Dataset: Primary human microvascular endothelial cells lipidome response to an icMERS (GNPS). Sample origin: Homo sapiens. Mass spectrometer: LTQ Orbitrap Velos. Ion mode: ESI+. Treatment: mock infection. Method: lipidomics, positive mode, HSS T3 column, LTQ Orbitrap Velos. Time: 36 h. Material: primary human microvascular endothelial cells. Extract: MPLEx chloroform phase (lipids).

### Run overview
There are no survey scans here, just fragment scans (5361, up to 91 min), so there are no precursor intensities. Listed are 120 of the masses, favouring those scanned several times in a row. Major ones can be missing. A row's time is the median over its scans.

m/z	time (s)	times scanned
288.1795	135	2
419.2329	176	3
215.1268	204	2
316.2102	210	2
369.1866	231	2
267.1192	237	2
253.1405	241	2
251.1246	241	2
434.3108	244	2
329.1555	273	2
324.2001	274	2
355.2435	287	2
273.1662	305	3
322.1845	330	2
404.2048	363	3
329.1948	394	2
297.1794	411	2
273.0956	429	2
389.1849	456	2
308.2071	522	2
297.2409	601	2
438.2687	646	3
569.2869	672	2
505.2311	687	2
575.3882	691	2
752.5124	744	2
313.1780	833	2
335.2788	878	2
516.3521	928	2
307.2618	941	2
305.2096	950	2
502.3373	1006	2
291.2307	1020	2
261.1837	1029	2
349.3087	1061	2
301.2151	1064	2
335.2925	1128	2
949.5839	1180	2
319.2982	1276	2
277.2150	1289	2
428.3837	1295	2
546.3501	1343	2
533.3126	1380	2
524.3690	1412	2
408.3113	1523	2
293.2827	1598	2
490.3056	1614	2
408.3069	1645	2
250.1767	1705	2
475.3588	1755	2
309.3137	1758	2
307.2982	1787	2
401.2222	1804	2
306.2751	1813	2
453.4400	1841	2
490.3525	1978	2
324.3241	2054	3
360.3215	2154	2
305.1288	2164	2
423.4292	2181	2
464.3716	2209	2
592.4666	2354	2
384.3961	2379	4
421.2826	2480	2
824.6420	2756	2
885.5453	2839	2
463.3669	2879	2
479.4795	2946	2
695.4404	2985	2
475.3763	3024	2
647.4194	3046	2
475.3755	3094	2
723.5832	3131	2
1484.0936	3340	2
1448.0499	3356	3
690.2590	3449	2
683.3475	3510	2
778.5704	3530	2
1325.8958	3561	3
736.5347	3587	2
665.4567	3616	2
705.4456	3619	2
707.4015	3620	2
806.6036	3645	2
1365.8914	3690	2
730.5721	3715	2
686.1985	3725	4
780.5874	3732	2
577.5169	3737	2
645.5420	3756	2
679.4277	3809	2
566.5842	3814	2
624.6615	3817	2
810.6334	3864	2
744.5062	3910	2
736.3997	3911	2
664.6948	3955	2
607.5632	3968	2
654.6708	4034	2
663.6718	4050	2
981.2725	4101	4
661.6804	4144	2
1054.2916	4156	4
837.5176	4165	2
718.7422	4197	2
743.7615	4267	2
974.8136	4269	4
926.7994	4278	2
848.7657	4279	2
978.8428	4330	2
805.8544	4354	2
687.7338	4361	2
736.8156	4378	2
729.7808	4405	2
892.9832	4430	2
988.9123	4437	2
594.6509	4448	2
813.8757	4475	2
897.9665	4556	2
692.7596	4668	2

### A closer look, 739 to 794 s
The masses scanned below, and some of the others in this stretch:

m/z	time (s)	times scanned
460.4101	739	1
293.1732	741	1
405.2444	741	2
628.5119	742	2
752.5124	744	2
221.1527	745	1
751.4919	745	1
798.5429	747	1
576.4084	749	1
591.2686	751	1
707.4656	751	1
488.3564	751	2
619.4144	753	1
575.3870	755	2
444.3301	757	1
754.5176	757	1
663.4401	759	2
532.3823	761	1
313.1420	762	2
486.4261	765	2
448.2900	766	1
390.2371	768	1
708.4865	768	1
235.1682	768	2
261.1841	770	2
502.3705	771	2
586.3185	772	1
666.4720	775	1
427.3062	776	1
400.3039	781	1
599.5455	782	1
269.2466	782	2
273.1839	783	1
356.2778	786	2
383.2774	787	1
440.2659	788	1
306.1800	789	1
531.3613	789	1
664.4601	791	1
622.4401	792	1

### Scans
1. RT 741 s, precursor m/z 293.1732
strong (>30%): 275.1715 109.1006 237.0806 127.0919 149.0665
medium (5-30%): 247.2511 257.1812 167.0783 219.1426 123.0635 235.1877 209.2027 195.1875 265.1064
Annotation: The ion is C17H25O4+. This scan alone may not settle the call. Some main peaks are unassigned, so the spectrum may be mixed.

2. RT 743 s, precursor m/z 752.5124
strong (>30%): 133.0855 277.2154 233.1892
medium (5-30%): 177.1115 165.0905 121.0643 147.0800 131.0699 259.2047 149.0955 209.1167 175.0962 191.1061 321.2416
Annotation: Tentatively CC(C)(C)CC(C)(C)c1ccc(OCCOCCOCCOCCOCCOCCOCCOCCOCCOCCOCCOCCO)cc1 or a related isomer (C38H70O13, [M+NH4]+). Confidence 0.51.
Fragment ions:
  121.0643 = C8H9O+
  131.0699 = C6H11O3+
  133.0855 = C6H13O3+
  147.0800 = C10H11O+
  149.0955 = C10H13O+
  165.0905 = C10H13O2+
  175.0962 = C8H15O4+
  177.1115 = C8H17O4+
  191.1061 = C12H15O2+
  209.1167 = C12H17O3+
  233.1892 = C16H25O+
  259.2047 = C18H27O+
  277.2154 = C18H29O2+
  321.2416 = C20H33O3+
Chance of each structure for C38H70O13 [M+NH4]+:
  25% CC(C)(C)CC(C)(C)c1ccc(OCCOCCOCCOCCOCCOCCOCCOCCOCCOCCOCCOCCO)cc1
  17% CCCCCCCCc1ccc(OCCOCCOCCOCCOCCOCCOCCOCCOCCOCCOCCOCCO)cc1
  58% something else

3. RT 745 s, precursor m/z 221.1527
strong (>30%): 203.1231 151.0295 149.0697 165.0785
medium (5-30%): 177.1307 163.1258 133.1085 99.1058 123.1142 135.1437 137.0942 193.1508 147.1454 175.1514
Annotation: The ion is C14H21O2+. This scan alone may not settle the call. Some main peaks are unassigned, so the spectrum may be mixed.

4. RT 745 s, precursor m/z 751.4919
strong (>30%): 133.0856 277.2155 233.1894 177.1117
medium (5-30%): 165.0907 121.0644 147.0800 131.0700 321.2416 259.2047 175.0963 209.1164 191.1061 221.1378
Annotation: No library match. Ranked ion formulas (unconfirmed): C42H71O11+, score 0.12. Fragments with one fitting formula: 133.0856 C6H13O3+, 131.0700 C6H11O3+, 121.0644 C8H9O+. Often a marker: 133.0856 (polyethylene glycol unit); isomers are possible.

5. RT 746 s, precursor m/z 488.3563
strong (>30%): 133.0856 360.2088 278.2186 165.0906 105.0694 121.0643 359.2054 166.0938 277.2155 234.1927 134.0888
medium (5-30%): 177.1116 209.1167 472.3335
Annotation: Tentatively CC(C)(C)CC(C)(C)c1ccc(OCCOCCOCCOCCOCCOCCO)cc1 (C26H46O7, [M+NH4]+). Confidence 0.64. Class: Benzene and substituted derivatives.
Fragment ions:
  105.0694 = C8H9+
  121.0643 = C8H9O+
  165.0906 = C10H13O2+
  209.1167 = C12H17O3+
  359.2054 = C18H31O7+
Chance of each structure for C26H46O7 [M+NH4]+:
  64% CC(C)(C)CC(C)(C)c1ccc(OCCOCCOCCOCCOCCOCCO)cc1
  36% something else

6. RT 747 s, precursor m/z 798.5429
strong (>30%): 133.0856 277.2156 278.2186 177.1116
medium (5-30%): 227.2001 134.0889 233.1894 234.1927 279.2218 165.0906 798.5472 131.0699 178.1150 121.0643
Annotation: Best ion formula, uncertain: C40H78NO14+. What was isolated is the M+2 isotope of that ion. Confidence 0.56.

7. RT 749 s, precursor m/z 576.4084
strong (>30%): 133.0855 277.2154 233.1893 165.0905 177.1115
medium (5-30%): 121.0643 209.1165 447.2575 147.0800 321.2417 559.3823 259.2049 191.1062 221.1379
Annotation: Tentatively Anapoe-X-114, CC(C)(C)CC(C)(C)c1ccc(OCCOCCOCCOCCOCCOCCOCCOCCO)cc1 (C30H54O9, [M+NH4]+). Confidence 0.61. Class: Benzene and substituted derivatives.
Fragment ions:
  121.0643 = C8H9O+
  133.0855 = C6H13O3+
  147.0800 = C10H11O+
  165.0905 = C10H13O2+
  177.1115 = C8H17O4+
  191.1062 = C12H15O2+
  209.1165 = C12H17O3+
  221.1379 = C10H21O5+
  233.1893 = C16H25O+
  259.2049 = C18H27O+
  277.2154 = C18H29O2+
  447.2575 = C22H39O9+
  559.3823 = C30H55O9+
Chance of each structure for C30H54O9 [M+NH4]+:
  61% Anapoe-X-114, CC(C)(C)CC(C)(C)c1ccc(OCCOCCOCCOCCOCCOCCOCCOCCO)cc1
  39% something else

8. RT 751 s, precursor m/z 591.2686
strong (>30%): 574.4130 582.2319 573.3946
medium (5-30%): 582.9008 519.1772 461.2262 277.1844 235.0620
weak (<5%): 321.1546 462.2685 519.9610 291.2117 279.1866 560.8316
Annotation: Best ion formula, uncertain: C36H40NaO6+. This ion alone may not settle the call. Some main peaks are unassigned, so the spectrum may be mixed.

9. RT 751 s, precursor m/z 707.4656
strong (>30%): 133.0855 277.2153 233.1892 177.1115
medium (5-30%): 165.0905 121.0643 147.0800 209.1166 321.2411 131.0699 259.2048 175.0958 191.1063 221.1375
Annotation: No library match. Ranked ion formulas (unconfirmed): C35H67N2O12+, score 0.14; C47H63O5+, score 0.10. Fragments with one fitting formula: 133.0855 C6H13O3+, 131.0699 C6H11O3+, 121.0643 C8H9O+. Often a marker: 133.0855 (polyethylene glycol unit); isomers are possible.

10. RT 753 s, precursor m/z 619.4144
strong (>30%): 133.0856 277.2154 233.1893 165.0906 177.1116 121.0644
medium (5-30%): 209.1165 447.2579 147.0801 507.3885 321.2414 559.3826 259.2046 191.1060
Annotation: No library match. Ranked ion formulas (unconfirmed): C31H59N2O10+, score 0.17; C36H59O8+, score 0.10. Fragments with one fitting formula: 133.0856 C6H13O3+, 121.0644 C8H9O+. Often a marker: 133.0856 (polyethylene glycol unit); isomers are possible.

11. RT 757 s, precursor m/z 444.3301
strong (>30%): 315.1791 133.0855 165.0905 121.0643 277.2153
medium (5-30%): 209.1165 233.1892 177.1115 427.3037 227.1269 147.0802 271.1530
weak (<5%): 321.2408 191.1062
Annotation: Likely CC(C)(C)CC(C)(C)c1ccc(OCCOCCOCCOCCOCCO)cc1 (C24H42O6, [M+NH4]+). Confidence 0.71. Class: Benzene and substituted derivatives.
Fragment ions:
  121.0643 = C8H9O+
  147.0802 = C10H11O+
  165.0905 = C10H13O2+
  209.1165 = C12H17O3+
  227.1269 = C12H19O4+
  233.1892 = C16H25O+
  271.1530 = C14H23O5+
  315.1791 = C16H27O6+
  427.3037 = C24H43O6+
Chance of each structure for C24H42O6 [M+NH4]+:
  71% CC(C)(C)CC(C)(C)c1ccc(OCCOCCOCCOCCOCCO)cc1
  4% CCCCCC(C)(C)c1ccc(OCCOCCOCCOCCOCCO)cc1
  25% something else

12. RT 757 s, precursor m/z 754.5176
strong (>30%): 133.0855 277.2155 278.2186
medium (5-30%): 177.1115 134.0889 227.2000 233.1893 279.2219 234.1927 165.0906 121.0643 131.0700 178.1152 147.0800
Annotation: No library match. No formula scored well. Fragments with one fitting formula: 133.0855 C6H13O3+, 131.0700 C6H11O3+, 121.0643 C8H9O+. Often a marker: 133.0855 (polyethylene glycol unit); isomers are possible.

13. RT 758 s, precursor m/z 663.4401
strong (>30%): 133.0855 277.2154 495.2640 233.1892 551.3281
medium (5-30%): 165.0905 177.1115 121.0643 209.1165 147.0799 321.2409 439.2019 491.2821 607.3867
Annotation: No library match. Ranked ion formulas (unconfirmed): C33H63N2O11+, score 0.11. Fragments with one fitting formula: 133.0855 C6H13O3+, 121.0643 C8H9O+. Often a marker: 133.0855 (polyethylene glycol unit); isomers are possible.

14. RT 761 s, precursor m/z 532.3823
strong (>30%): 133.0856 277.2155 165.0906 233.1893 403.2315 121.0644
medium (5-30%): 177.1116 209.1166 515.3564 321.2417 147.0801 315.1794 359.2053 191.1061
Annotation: Likely CC(C)(C)CC(C)(C)c1ccc(OCCOCCOCCOCCOCCOCCOCCO)cc1 (C28H50O8, [M+NH4]+). Confidence 0.74. Class: Benzene and substituted derivatives.
Fragment ions:
  121.0644 = C8H9O+
  147.0801 = C10H11O+
  165.0906 = C10H13O2+
  191.1061 = C12H15O2+
  209.1166 = C12H17O3+
  233.1893 = C16H25O+
  277.2155 = C18H29O2+
  315.1794 = C16H27O6+
  359.2053 = C18H31O7+
  403.2315 = C20H35O8+
  515.3564 = C28H51O8+
Chance of each structure for C28H50O8 [M+NH4]+:
  74% CC(C)(C)CC(C)(C)c1ccc(OCCOCCOCCOCCOCCOCCOCCO)cc1
  26% something else

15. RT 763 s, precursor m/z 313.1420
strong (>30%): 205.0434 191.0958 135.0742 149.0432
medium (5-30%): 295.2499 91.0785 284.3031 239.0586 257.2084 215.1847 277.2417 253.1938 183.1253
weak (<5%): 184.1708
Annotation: The ion is C19H21O4+. This scan alone may not settle the call. Some main peaks are unassigned, so the spectrum may be mixed.

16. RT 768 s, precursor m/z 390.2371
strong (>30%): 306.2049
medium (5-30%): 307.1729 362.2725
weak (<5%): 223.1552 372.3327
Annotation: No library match. Ranked ion formulas (unconfirmed): C21H32N3O4+, score 0.14.

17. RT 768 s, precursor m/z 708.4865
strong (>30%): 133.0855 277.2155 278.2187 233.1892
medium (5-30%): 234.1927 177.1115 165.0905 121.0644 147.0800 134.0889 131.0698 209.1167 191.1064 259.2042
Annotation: Tentatively CCCCCCCCc1ccc(OCCOCCOCCOCCOCCOCCOCCOCCOCCOCCOCCO)cc1 or a related isomer (C36H66O12, [M+NH4]+). Confidence 0.51.
Fragment ions:
  121.0644 = C8H9O+
  131.0698 = C6H11O3+
  133.0855 = C6H13O3+
  147.0800 = C10H11O+
  165.0905 = C10H13O2+
  177.1115 = C8H17O4+
  191.1064 = C12H15O2+
  209.1167 = C12H17O3+
  233.1892 = C16H25O+
  259.2042 = C18H27O+
  277.2155 = C18H29O2+
Chance of each structure for C36H66O12 [M+NH4]+:
  21% CCCCCCCCc1ccc(OCCOCCOCCOCCOCCOCCOCCOCCOCCOCCOCCO)cc1
  19% Octoxynol-11, CC(C)(C)CC(C)(C)c1ccc(OCCOCCOCCOCCOCCOCCOCCOCCOCCOCCOCCO)cc1
  60% something else

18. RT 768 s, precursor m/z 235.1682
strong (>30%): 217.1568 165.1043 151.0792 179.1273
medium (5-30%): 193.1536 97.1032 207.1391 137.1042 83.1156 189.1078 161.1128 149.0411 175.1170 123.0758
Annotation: The ion is C15H23O2+. Some main peaks are unassigned, so the spectrum may be mixed.

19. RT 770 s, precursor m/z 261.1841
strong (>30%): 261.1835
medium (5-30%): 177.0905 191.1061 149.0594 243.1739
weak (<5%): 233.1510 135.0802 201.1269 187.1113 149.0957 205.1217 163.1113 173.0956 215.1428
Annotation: C17H25O2+; most likely C17H24O2 as [M+H]+. No structure assigned. Confidence 0.85.
Fragment ions:
  135.0802 = C9H11O+
  149.0594 = C9H9O2+
  149.0957 = C10H13O+
  163.1113 = C11H15O+
  173.0956 = C12H13O+
  177.0905 = C11H13O2+
  187.1113 = C13H15O+
  191.1061 = C12H15O2+
  201.1269 = C14H17O+
  205.1217 = C13H17O2+
  215.1428 = C15H19O+
  243.1739 = C17H23O+
  261.1835 = precursor

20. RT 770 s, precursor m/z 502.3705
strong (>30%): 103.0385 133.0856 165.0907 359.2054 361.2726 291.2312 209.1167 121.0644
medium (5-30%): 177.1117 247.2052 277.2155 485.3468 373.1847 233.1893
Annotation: Tentatively CCCCCCCCCc1ccc(OCCOCCOCCOCCOCCOCCO)cc1 or a related isomer (C27H48O7, [M+NH4]+). Confidence 0.51.
Fragment ions:
  103.0385 = C4H7O3+
  121.0644 = C8H9O+
  165.0907 = C10H13O2+
  209.1167 = C12H17O3+
  233.1893 = C16H25O+
  247.2052 = C17H27O+
  359.2054 = C18H31O7+
  485.3468 = C27H49O7+
Chance of each structure for C27H48O7 [M+NH4]+:
  21% CCCCCCCCCc1ccc(OCCOCCOCCOCCOCCOCCO)cc1
  9% CCCCCCC(C)(C)c1ccc(OCCOCCOCCOCCOCCOCCO)cc1
  70% something else

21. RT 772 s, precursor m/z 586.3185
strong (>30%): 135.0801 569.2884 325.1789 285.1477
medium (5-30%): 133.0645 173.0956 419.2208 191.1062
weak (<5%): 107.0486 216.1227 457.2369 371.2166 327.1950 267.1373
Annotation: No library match. No formula scored well. Fragments with one fitting formula: 135.0801 C9H11O+.

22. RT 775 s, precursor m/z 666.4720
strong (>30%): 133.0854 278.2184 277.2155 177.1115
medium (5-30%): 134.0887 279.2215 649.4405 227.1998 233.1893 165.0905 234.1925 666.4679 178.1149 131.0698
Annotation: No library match. No formula scored well. Fragments with one fitting formula: 133.0854 C6H13O3+, 131.0698 C6H11O3+. Often a marker: 133.0854 (polyethylene glycol unit); isomers are possible.

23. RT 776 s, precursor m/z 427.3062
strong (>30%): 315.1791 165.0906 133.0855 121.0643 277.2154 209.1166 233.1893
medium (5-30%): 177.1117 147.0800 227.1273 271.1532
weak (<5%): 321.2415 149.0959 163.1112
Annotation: Tentatively CC(C)(C)CC(C)(C)c1ccc(OCCOCCOCCOCCOCCO)cc1 (C24H42O6, [M+H]+). Confidence 0.69. Class: Benzene and substituted derivatives.
Fragment ions:
  121.0643 = C8H9O+
  147.0800 = C10H11O+
  165.0906 = C10H13O2+
  209.1166 = C12H17O3+
  227.1273 = C12H19O4+
  233.1893 = C16H25O+
  271.1532 = C14H23O5+
  277.2154 = C18H29O2+
  315.1791 = C16H27O6+
Chance of each structure for C24H42O6 [M+H]+:
  69% CC(C)(C)CC(C)(C)c1ccc(OCCOCCOCCOCCOCCO)cc1
  4% CCCCCC(C)(C)c1ccc(OCCOCCOCCOCCOCCO)cc1
  27% something else

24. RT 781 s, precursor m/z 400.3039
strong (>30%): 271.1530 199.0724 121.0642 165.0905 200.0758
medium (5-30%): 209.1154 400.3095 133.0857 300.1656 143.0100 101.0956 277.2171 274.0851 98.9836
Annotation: Likely Triton X-45(n=4), CC(C)(C)CC(C)(C)c1ccc(OCCOCCOCCOCCO)cc1 (C22H38O5, [M+NH4]+). Confidence 0.71. Class: Benzene and substituted derivatives.
Fragment ions:
  101.0956 = C6H13O+
  121.0642 = C8H9O+
  165.0905 = C10H13O2+
  209.1154 = C12H17O3+
  271.1530 = C14H23O5+
Chance of each structure for C22H38O5 [M+NH4]+:
  71% Triton X-45(n=4), CC(C)(C)CC(C)(C)c1ccc(OCCOCCOCCOCCO)cc1
  29% something else

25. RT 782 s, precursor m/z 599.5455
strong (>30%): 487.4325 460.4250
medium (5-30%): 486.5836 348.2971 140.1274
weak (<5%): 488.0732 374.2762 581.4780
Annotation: C35H67N8+; most likely C35H66N8 as [M+H]+. No structure assigned. This scan alone may not settle the call. Confidence 0.80.
Fragment ions:
  460.4250 = C27H52N6+•
  487.4325 = C28H53N7+•
Chance of each structure for C35H66N8 [M+H]+:
  20% CC(C)(C)CC(C)(C)Nc1nc2nc(n1)N(C1CC(C)(C)NC(C)(C)C1)CCCCCCN2C1CC(C)(C)NC(C)(C)C1
  5% Cc1nc(NC2CCCCC2)nc(N(CCCCCCN(C)C2CC(C)(C)NC(C)(C)C2)C2CC(C)(C)NC(C)(C)C2)n1
  75% something else

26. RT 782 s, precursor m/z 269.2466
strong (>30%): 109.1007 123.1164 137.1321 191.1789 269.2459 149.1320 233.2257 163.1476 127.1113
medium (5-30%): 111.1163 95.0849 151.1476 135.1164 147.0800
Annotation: C17H33O2+; most likely C17H32O2 as [M+H]+. No structure assigned. Confidence 0.85.
Fragment ions:
  95.0849 = C7H11+
  109.1007 = C8H13+
  111.1163 = C8H15+
  123.1164 = C9H15+
  127.1113 = C8H15O+
  135.1164 = C10H15+
  137.1321 = C10H17+
  151.1476 = C11H19+
  191.1789 = C14H23+
  233.2257 = C17H29+
  269.2459 = precursor

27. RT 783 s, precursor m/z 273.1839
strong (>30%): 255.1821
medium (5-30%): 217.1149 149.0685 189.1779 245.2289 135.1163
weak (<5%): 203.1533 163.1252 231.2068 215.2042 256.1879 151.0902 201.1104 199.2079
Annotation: The ion is C18H25O2+. This scan alone may not settle the call. Some main peaks are unassigned, so the spectrum may be mixed.

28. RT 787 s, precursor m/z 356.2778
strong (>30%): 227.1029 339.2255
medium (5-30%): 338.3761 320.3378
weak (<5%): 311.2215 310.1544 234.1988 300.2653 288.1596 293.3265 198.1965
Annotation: The ion is C20H38NO4+. This scan alone may not settle the call. Some main peaks are unassigned, so the spectrum may be mixed.

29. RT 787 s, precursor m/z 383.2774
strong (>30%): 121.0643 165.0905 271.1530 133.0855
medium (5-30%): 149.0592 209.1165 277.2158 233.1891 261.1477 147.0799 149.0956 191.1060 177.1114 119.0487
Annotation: Likely Triton X-45(n=4), CC(C)(C)CC(C)(C)c1ccc(OCCOCCOCCOCCO)cc1 (C22H38O5, [M+H]+). Confidence 0.75. Class: Benzene and substituted derivatives.
Fragment ions:
  119.0487 = C8H7O+
  121.0643 = C8H9O+
  147.0799 = C10H11O+
  149.0592 = C9H9O2+
  149.0956 = C10H13O+
  165.0905 = C10H13O2+
  191.1060 = C12H15O2+
  209.1165 = C12H17O3+
  233.1891 = C16H25O+
  271.1530 = C14H23O5+
  277.2158 = C18H29O2+
Chance of each structure for C22H38O5 [M+H]+:
  75% Triton X-45(n=4), CC(C)(C)CC(C)(C)c1ccc(OCCOCCOCCOCCO)cc1
  25% something else

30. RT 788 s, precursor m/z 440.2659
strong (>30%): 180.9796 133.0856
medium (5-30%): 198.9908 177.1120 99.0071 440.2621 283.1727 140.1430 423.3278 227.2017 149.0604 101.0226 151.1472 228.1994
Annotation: Tentatively Docusate, CCCCC(CC)COC(=O)CC(C(=O)OCC(CC)CCCC)S(=O)(=O)O (C20H38O7S, [M+NH4]+). Confidence 0.64.
Fragment ions:
  99.0071 = C4H3O3+
  101.0226 = C4H5O3+
  133.0856 = C6H13O3+
  151.1472 = C11H19+
  177.1120 = C8H17O4+
  180.9796 = C4H5O6S+
  198.9908 = C4H7O7S+
  283.1727 = C12H27O7+
  440.2621 = precursor
Chance of each structure for C20H38O7S [M+NH4]+:
  64% Docusate, CCCCC(CC)COC(=O)CC(C(=O)OCC(CC)CCCC)S(=O)(=O)O
  7% 1,4-dioctoxy-1,4-dioxobutane-2-sulfonic acid, CCCCCCCCOC(=O)CC(C(=O)OCCCCCCCC)S(=O)(=O)O
  4% 1,4-di(octan-3-yloxy)-1,4-dioxobutane-2-sulfonic acid, CCCCCC(CC)OC(=O)CC(C(=O)OC(CC)CCCCC)S(=O)(=O)O
  4% 4-hexadecoxy-4-oxo-3-sulfobutanoic acid, CCCCCCCCCCCCCCCCOC(=O)C(CC(=O)O)S(=O)(=O)O
  3% 1,4-di(octan-4-yloxy)-1,4-dioxobutane-2-sulfonic acid, CCCCC(CCC)OC(=O)CC(C(=O)OC(CCC)CCCC)S(=O)(=O)O
  18% something else

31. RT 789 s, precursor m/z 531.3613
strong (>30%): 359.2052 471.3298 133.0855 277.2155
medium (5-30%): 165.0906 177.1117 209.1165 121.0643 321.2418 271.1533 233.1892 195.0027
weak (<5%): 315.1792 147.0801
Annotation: Best ion formula, uncertain: C27H51N2O8+. Confidence 0.58.
Fragment ions:
  121.0643 = C8H9O+
  165.0906 = C10H13O2+
  209.1165 = C12H17O3+
  233.1892 = C16H25O+
  271.1533 = C14H23O5+
  277.2155 = C18H29O2+
  315.1792 = C16H27O6+
  321.2418 = C20H33O3+
  359.2052 = C18H31O7+
  471.3298 = C26H47O7+
Chance of each structure for C27H47NO8 [M+NH4]+:
  20% CC(C)(C)CC(C)(C)c1ccc(OCCOCCOCCOCCOCCOCCOC(N)=O)cc1 (in silico)
  80% something else

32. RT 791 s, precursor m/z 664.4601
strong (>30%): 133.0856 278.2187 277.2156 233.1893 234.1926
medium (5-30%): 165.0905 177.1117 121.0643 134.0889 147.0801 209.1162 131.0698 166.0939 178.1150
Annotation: Tentatively Oxtoxynol-10, CC(C)(C)CC(C)(C)c1ccc(OCCOCCOCCOCCOCCOCCOCCOCCOCCOCCO)cc1 or a related isomer (C34H62O11, [M+NH4]+). Confidence 0.51. Class: Benzene and substituted derivatives.
Fragment ions:
  121.0643 = C8H9O+
  131.0698 = C6H11O3+
  133.0856 = C6H13O3+
  147.0801 = C10H11O+
  165.0905 = C10H13O2+
  177.1117 = C8H17O4+
  209.1162 = C12H17O3+
  233.1893 = C16H25O+
  277.2156 = C18H29O2+
Chance of each structure for C34H62O11 [M+NH4]+:
  36% Oxtoxynol-10, CC(C)(C)CC(C)(C)c1ccc(OCCOCCOCCOCCOCCOCCOCCOCCOCCOCCO)cc1
  8% CCCCCCCCc1ccc(OCCOCCOCCOCCOCCOCCOCCOCCOCCOCCO)cc1
  5% CCCCCC(C)(C)c1ccc(OCCOCCOCCOCCOCCOCCOCCOCCOCCOCCO)cc1
  51% something else

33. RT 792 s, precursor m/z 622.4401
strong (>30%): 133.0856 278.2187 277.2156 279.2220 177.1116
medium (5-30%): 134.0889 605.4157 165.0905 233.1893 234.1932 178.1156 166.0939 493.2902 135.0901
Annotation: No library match. Ranked ion formulas (unconfirmed): C34H60N3O7+, score 0.76. If C34H60N3O7+: fragment formulas: 605.4157 C34H57N2O7+, 493.2902 C26H41N2O7+, 277.2156 C18H29O2+, 233.1893 C16H25O+, 165.0905 C10H13O2+. Mass differences fit NH3 to 605.4157.

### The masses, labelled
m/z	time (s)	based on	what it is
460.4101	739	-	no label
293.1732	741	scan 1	probably C17H25O4+ (the spectrum may be mixed)
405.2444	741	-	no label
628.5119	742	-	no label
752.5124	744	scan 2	tentatively CC(C)(C)CC(C)(C)c1ccc(OCCOCCOCCOCCOCCOCCOCCOCCOCCOCCOCCOCCO)cc1 or an isomer, C38H70O13 [M+NH4]+, usually a lab contaminant
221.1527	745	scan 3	probably C14H21O2+ (the spectrum may be mixed)
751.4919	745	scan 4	no label
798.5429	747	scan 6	perhaps an isotope peak of C40H78NO14+
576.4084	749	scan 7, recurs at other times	tentatively Anapoe-X-114, C30H54O9 [M+NH4]+, usually a lab contaminant (perhaps background, or a peak's tail)
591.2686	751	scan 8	tentatively C36H40NaO6+ (the spectrum may be mixed)
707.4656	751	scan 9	no label
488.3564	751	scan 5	tentatively CC(C)(C)CC(C)(C)c1ccc(OCCOCCOCCOCCOCCOCCO)cc1, C26H46O7 [M+NH4]+, usually a lab contaminant
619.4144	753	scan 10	no label
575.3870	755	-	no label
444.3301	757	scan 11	likely CC(C)(C)CC(C)(C)c1ccc(OCCOCCOCCOCCOCCO)cc1, C24H42O6 [M+NH4]+, usually a lab contaminant
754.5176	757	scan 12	no label
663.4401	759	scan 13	no label
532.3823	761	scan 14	likely CC(C)(C)CC(C)(C)c1ccc(OCCOCCOCCOCCOCCOCCOCCO)cc1, C28H50O8 [M+NH4]+, usually a lab contaminant
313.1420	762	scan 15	probably C19H21O4+ (the spectrum may be mixed)
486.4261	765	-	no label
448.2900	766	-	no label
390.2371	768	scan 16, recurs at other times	no label (perhaps background, or a peak's tail)
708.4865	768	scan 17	tentatively CCCCCCCCc1ccc(OCCOCCOCCOCCOCCOCCOCCOCCOCCOCCOCCO)cc1 or an isomer, C36H66O12 [M+NH4]+, usually a lab contaminant
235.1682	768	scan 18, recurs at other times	probably C15H23O2+ (the spectrum may be mixed) (perhaps background, or a peak's tail)
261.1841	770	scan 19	probably C17H24O2 [M+H]+
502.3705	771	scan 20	tentatively CCCCCCCCCc1ccc(OCCOCCOCCOCCOCCOCCO)cc1 or an isomer, C27H48O7 [M+NH4]+, usually a lab contaminant
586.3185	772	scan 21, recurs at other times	no label (perhaps background, or a peak's tail)
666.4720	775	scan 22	no label
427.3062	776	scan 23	tentatively CC(C)(C)CC(C)(C)c1ccc(OCCOCCOCCOCCOCCO)cc1, C24H42O6 [M+H]+, usually a lab contaminant
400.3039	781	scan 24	likely Triton X-45(n=4), C22H38O5 [M+NH4]+, usually a lab contaminant
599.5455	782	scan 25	probably C35H66N8 [M+H]+
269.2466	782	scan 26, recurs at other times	probably C17H32O2 [M+H]+ (perhaps background, or a peak's tail)
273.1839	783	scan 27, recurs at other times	probably C18H25O2+ (the spectrum may be mixed) (perhaps background, or a peak's tail)
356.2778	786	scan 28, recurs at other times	probably C20H38NO4+ (the spectrum may be mixed) (perhaps background, or a peak's tail)
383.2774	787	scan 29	likely Triton X-45(n=4), C22H38O5 [M+H]+, usually a lab contaminant
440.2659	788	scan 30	tentatively Docusate, C20H38O7S [M+NH4]+, usually a lab contaminant
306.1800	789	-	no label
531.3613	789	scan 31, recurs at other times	tentatively C27H51N2O8+ (perhaps background, or a peak's tail)
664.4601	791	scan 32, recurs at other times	tentatively Oxtoxynol-10 or an isomer, C34H62O11 [M+NH4]+, usually a lab contaminant (perhaps background, or a peak's tail)
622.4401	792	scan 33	no label